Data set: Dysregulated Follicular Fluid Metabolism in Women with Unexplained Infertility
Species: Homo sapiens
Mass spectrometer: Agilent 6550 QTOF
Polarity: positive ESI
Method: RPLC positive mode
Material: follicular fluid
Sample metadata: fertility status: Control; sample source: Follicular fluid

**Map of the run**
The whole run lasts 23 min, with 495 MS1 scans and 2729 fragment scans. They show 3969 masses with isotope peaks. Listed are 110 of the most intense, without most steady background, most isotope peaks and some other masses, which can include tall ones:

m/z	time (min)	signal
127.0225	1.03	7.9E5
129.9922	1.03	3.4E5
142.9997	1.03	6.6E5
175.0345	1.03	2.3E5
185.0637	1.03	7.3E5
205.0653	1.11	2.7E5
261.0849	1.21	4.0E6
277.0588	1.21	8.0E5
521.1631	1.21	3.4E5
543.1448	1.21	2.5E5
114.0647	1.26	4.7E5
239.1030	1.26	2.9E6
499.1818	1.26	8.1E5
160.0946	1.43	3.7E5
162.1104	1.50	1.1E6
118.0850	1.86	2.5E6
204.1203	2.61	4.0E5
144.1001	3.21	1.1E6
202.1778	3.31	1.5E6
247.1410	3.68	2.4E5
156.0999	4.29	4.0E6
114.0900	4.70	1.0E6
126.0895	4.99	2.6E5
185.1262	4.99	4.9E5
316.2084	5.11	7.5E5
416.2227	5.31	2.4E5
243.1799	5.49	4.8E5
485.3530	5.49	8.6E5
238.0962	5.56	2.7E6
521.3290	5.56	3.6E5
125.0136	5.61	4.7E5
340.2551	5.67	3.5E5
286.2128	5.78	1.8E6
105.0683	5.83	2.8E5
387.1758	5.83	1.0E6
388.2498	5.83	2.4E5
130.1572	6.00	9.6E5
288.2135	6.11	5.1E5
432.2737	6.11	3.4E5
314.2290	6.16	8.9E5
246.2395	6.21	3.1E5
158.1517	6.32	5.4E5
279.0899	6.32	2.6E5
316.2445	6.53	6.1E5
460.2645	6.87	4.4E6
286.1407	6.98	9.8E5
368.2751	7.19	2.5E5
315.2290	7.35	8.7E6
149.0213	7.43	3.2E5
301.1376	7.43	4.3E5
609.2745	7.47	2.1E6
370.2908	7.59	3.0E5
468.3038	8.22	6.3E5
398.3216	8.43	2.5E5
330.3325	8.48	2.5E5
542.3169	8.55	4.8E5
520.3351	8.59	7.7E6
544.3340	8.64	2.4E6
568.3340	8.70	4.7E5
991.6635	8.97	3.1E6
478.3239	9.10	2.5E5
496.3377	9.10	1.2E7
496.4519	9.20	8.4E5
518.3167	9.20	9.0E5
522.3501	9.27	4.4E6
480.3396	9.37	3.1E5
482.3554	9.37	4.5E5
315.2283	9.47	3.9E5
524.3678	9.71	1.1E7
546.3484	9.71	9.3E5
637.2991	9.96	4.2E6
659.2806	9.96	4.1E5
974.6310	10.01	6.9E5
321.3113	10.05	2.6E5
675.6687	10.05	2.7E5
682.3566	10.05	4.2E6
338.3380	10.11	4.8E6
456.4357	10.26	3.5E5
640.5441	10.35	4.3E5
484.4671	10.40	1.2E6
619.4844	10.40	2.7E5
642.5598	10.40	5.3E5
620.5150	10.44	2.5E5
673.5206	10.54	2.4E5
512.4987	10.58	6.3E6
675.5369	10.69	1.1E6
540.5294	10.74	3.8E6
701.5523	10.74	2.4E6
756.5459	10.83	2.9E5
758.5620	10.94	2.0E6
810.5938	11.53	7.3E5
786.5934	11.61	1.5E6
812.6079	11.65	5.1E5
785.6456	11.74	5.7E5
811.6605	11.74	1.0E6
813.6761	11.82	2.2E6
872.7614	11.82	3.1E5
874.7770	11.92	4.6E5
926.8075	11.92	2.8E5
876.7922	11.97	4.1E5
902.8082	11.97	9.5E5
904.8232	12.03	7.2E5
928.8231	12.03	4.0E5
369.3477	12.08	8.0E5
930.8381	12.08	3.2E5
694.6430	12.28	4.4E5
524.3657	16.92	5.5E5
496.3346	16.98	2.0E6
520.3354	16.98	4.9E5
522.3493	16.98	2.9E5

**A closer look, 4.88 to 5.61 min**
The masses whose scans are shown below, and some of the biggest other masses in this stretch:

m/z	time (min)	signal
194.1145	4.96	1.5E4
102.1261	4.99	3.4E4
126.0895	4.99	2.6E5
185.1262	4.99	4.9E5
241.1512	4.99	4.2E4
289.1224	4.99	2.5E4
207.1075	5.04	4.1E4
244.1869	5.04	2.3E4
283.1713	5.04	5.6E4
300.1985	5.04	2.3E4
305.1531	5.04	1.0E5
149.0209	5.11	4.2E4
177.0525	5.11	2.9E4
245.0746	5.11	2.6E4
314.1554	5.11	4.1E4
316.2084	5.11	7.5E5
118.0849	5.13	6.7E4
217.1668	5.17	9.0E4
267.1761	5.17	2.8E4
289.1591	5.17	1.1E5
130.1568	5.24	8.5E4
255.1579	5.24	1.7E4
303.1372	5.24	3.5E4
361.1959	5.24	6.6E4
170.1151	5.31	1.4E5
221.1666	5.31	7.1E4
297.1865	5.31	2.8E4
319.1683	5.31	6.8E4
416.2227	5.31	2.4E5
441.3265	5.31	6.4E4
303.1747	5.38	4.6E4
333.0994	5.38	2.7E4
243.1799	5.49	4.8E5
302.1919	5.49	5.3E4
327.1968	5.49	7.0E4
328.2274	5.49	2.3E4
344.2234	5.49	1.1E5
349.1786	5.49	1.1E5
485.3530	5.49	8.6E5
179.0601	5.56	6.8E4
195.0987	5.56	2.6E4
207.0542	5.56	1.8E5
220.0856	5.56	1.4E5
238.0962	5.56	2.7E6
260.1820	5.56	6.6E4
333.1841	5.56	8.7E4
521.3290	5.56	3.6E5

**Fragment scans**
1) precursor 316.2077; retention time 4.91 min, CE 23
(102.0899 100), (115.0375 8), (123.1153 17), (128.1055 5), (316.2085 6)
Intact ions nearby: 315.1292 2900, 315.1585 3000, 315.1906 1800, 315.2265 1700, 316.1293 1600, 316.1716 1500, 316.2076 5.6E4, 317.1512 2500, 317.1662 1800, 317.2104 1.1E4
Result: Ion C16H30NO5+, likely [M+H]+ of C16H29NO5; structure open. Estimated probability 0.90.
Chance of each structure for C16H29NO5 [M+H]+: COC(=O)CCC(=O)OCCN1C(C)(C)CC(O)CC1(C)C (0.08) | CC1(C)CC(OC(=O)CCCC(=O)O)CC(C)(C)N1CCO (in silico) (0.03) | COC(=O)CCC(=O)OC1CC(C)(C)N(CCO)C(C)(C)C1 (in silico) (0.03) | something else (0.86)
Peak formulas, by exact mass: 102.0899 = C5H12NO+ | 115.0375 = C5H7O3+ | 123.1153 = C9H15+ | 128.1055 = C7H14NO+ | 316.2085 = C16H30NO5+ precursor

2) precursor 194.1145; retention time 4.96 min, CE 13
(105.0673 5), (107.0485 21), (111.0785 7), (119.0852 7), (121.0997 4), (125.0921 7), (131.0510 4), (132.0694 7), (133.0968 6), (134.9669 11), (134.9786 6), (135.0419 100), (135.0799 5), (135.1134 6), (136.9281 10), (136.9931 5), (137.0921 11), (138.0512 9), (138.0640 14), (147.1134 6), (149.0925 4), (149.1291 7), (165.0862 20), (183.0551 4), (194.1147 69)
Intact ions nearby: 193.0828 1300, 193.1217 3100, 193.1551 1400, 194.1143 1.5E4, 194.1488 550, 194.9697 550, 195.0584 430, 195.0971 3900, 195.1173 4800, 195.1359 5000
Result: Mass differences fit C3H9N to 135.0419.

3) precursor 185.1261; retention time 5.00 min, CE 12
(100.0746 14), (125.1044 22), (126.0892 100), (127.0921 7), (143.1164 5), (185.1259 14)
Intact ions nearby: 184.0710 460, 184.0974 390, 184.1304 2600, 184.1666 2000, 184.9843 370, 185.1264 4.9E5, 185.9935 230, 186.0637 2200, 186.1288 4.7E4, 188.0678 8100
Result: The ion is C9H17N2O2+. A better scan would help confirm this. Much of the strong signal is not assigned to this ion.

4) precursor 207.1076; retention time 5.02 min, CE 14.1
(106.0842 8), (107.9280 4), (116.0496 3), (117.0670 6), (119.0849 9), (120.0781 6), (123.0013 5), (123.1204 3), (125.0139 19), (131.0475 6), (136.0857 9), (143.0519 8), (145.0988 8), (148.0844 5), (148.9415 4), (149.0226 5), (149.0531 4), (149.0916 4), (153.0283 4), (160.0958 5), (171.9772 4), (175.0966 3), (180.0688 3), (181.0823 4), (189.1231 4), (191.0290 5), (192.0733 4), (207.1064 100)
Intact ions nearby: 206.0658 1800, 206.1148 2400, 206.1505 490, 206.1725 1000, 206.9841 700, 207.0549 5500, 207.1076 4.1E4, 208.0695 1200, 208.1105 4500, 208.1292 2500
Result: By mass alone: 160.0958 C7H14NO3+.

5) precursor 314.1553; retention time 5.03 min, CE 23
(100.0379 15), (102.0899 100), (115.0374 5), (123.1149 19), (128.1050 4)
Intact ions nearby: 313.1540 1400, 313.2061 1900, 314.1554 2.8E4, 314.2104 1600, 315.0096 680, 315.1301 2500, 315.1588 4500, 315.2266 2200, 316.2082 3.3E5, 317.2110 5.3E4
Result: Tentative composition C13H25NNaO6+. This ion alone may not settle the call. Estimated probability 0.87.
Peak formulas, by exact mass: 100.0379 = C4H6NO2+ | 102.0899 = C5H12NO+ | 115.0374 = C5H7O3+ | 123.1149 = C9H15+ | 128.1050 = C7H14NO+

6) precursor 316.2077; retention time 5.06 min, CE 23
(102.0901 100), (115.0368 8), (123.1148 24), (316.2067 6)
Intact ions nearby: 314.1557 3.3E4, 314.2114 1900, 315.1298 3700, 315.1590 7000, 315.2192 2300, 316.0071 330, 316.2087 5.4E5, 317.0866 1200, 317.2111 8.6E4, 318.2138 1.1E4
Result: Ion C16H30NO5+, likely [M+H]+ of C16H29NO5; structure open. Estimated probability 0.91.
Chance of each structure for C16H29NO5 [M+H]+: COC(=O)CCC(=O)OCCN1C(C)(C)CC(O)CC1(C)C (0.08) | CC1(C)CC(OC(=O)CCCC(=O)O)CC(C)(C)N1CCO (in silico) (0.03) | COC(=O)CCC(=O)OC1CC(C)(C)N(CCO)C(C)(C)C1 (in silico) (0.03) | something else (0.86)
Peak formulas, by exact mass: 102.0901 = C5H12NO+ | 316.2067 = C16H30NO5+ precursor

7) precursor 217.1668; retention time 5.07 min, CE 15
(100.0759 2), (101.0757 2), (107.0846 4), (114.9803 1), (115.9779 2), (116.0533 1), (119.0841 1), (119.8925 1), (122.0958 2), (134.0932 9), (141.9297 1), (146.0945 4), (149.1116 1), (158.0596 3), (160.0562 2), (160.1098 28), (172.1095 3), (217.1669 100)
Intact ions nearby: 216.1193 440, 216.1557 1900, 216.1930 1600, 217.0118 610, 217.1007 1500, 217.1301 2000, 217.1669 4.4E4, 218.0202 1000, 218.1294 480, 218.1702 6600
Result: By mass alone: 160.1098 C11H14N+, 146.0945 C10H12N+, 122.0958 C8H12N+, 107.0846 C8H11+.

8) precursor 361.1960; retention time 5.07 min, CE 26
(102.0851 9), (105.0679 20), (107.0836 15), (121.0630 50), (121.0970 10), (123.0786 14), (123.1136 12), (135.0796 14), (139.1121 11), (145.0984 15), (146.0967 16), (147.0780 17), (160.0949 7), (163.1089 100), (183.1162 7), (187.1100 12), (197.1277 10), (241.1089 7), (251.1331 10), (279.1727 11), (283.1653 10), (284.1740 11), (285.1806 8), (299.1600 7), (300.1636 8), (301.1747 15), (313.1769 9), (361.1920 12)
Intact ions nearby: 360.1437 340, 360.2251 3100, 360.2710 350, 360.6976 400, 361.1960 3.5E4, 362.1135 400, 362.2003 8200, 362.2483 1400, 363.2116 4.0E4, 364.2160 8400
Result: The ion is C21H29O5+. A better scan would help confirm this. Much of the strong signal is not assigned to this ion.

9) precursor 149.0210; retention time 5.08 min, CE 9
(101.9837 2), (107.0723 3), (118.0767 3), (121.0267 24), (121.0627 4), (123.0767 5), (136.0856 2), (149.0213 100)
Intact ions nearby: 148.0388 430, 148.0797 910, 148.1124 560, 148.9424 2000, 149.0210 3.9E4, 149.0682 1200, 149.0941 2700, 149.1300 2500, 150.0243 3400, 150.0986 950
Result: Mass differences fit CO to 121.0267.

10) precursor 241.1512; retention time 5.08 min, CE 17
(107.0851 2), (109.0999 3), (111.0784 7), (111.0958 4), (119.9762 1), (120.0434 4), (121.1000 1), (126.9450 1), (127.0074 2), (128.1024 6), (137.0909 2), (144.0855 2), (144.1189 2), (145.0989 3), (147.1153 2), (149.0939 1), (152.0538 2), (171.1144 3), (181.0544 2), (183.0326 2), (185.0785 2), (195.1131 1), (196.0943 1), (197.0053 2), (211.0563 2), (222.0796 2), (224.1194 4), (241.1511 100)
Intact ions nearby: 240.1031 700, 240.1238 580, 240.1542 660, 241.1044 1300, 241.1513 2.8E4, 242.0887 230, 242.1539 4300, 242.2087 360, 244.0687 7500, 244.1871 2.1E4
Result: Mass differences fit C2H7N to 196.0943.

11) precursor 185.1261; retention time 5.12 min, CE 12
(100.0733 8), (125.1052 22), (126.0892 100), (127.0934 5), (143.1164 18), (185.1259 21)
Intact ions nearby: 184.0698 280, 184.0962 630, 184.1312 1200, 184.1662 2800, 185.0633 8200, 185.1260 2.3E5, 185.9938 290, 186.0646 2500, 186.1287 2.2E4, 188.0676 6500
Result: The ion is C9H17N2O2+. A better scan would help confirm this. Much of the strong signal is not assigned to this ion.

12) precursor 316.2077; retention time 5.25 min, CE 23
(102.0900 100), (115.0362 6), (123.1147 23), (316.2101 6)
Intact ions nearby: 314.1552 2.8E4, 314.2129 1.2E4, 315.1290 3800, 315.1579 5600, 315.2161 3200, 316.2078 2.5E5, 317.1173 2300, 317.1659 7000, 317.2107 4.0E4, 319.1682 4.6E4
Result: [M+H]+ of C16H29NO5; best candidate, uncertain: COC(=O)CCC(=O)OCCN1C(C)(C)CC(O)CC1(C)C. A better scan would help confirm this. Estimated probability 0.51.
Chance of each structure for C16H29NO5 [M+H]+: COC(=O)CCC(=O)OCCN1C(C)(C)CC(O)CC1(C)C (0.51) | C=C(CC(=O)OC)OOCCN1C(C)(C)CC(O)CC1(C)C (0.06) | COC(=O)CCC(=O)OCCN1C(C)(C)CCC(O)C1(C)C (0.04) | something else (0.39)
Peak formulas, by exact mass: 102.0900 = C5H12NO+ | 316.2101 = C16H30NO5+ precursor

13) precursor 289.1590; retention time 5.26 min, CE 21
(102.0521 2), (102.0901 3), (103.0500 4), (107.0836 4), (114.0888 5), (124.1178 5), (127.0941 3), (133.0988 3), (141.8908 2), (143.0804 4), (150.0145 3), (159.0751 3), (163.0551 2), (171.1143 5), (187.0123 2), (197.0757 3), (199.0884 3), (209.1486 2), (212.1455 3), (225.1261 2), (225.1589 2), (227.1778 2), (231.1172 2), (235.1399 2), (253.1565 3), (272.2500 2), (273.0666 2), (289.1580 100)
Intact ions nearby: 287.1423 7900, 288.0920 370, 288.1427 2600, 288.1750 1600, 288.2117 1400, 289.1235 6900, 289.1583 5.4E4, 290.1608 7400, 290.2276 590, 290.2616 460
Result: Unassigned.

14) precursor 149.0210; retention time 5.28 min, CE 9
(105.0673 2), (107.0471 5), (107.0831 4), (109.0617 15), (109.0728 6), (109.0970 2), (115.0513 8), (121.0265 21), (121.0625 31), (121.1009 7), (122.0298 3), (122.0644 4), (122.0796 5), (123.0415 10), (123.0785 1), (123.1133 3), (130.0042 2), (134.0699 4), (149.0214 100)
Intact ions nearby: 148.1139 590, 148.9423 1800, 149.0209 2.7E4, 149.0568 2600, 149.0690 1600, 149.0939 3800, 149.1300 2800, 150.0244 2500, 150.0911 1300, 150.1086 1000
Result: Mass differences fit CO to 121.0265.

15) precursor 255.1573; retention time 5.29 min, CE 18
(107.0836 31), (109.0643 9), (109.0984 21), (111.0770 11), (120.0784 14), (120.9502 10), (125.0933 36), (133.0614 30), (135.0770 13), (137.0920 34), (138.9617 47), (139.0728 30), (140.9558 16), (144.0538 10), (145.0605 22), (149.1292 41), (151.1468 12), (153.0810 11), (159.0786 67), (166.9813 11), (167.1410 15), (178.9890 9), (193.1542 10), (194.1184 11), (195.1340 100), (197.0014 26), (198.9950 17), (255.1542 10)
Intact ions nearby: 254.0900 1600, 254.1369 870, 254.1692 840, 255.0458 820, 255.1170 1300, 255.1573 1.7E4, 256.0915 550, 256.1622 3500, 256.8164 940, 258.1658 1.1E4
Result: Tentative composition C14H23O4+. Much of the strong signal is not assigned to this ion.

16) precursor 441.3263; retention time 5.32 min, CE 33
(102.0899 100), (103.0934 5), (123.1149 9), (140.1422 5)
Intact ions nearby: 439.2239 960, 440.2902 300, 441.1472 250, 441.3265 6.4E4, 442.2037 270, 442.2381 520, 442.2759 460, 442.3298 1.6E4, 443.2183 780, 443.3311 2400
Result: Ion C24H45N2O5+, likely [M+H]+ of C24H44N2O5; structure open. A better scan would help confirm this. Estimated probability 0.82.
Chance of each structure for C24H44N2O5 [M+H]+: CC1(C)CC(OC(=O)CCC(=O)OC2CC(C)(C)N(CCO)C(C)(C)C2)CC(C)(C)N1 (in silico) (0.10) | something else (0.90)
Peak formulas, by exact mass: 102.0899 = C5H12NO+ | 123.1149 = C9H15+ | 140.1422 = C9H18N+

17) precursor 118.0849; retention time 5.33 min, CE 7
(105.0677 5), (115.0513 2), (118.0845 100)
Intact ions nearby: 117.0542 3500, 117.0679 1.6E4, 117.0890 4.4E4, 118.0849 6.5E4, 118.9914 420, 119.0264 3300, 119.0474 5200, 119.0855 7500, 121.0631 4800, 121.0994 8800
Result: Tentative composition C5H12NO2+. A better scan would help confirm this.

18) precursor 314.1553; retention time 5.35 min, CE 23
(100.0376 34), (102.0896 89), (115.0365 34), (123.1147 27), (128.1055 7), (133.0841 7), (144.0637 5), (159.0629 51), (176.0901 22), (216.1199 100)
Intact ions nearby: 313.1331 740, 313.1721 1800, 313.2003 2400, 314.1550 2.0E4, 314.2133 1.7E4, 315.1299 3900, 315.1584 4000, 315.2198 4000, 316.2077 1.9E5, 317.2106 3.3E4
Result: By mass alone: 144.0637 C6H10NO3+, 100.0376 C4H6NO2+.

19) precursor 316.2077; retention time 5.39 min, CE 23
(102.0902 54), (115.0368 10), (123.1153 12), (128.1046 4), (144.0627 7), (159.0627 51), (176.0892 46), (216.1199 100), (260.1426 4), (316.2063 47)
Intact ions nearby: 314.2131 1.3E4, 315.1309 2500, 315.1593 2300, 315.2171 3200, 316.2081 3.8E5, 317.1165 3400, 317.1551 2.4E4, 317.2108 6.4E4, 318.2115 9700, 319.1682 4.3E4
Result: Tentative composition C16H30NO5+. A better scan would help confirm this. Much of the strong signal is not assigned to this ion.

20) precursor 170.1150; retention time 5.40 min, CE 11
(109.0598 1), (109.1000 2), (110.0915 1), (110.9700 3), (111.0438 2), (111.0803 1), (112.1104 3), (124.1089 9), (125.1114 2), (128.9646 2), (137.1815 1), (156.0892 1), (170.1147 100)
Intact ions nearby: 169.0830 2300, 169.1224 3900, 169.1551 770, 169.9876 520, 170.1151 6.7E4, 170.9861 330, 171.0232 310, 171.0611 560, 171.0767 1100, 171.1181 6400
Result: Mass differences fit CH2O2 to 124.1089. By mass alone: 112.1104 C7H14N+, 109.1000 C8H13+.

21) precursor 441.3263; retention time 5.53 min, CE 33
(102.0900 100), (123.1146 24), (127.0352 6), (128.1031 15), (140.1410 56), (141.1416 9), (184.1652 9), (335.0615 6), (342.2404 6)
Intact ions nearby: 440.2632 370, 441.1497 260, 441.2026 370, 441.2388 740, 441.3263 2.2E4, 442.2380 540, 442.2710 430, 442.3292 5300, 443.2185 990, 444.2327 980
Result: Tentative composition C24H45N2O5+. A better scan would help confirm this. Estimated probability 0.70.
Peak formulas, by exact mass: 102.0900 = C5H12NO+ | 342.2404 = C22H32NO2+

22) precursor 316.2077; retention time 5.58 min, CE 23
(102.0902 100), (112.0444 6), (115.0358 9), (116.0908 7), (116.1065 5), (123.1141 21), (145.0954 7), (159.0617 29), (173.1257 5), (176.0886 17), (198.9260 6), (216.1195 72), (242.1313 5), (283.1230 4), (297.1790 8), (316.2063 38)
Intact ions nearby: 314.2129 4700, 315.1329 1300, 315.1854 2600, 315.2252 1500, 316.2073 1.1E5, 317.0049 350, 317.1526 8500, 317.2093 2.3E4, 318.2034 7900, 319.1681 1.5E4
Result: Tentative composition C16H30NO5+. A better scan would help confirm this. Much of the strong signal is not assigned to this ion.

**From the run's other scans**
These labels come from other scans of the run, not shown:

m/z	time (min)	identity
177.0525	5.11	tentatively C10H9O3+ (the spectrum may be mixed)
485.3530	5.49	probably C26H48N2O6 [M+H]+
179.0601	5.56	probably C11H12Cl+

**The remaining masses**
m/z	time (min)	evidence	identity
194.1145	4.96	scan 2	unassigned
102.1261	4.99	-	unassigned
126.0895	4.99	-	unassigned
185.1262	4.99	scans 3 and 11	probably C9H17N2O2+ (the spectrum may be mixed)
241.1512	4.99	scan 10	unassigned
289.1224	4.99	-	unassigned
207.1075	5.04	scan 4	unassigned
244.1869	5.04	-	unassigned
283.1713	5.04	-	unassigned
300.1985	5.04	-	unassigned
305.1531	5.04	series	probably a PEG-type polymer or detergent, in a series with steps of C2H4O
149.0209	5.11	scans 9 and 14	unassigned
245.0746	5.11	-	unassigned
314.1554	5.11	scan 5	tentatively C13H25NNaO6+
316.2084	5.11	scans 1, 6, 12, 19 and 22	tentatively COC(=O)CCC(=O)OCCN1C(C)(C)CC(O)CC1(C)C, C16H29NO5 [M+H]+, usually a lab contaminant
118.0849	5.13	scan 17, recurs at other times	tentatively C5H12NO2+ (perhaps background, or a peak's tail)
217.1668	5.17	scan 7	unassigned
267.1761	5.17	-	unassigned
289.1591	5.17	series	probably a PEG-type polymer or detergent, in a series with steps of C2H4O
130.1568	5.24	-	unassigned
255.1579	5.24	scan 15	tentatively C14H23O4+ (the spectrum may be mixed)
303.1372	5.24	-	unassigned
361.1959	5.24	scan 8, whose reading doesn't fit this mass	unassigned
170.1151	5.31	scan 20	unassigned
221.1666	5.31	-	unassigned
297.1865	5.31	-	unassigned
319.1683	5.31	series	probably a PEG-type polymer or detergent, in a series with steps of C2H4O
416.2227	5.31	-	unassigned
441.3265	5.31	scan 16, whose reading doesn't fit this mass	unassigned
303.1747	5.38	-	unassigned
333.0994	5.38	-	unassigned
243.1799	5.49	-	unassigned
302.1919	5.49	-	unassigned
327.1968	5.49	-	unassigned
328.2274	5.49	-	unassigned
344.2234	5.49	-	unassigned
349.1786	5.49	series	probably a PEG-type polymer or detergent, in a series with steps of C2H4O
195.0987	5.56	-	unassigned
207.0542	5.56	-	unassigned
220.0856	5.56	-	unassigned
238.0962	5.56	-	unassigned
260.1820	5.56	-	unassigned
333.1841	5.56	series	probably a PEG-type polymer or detergent, in a series with steps of C2H4O
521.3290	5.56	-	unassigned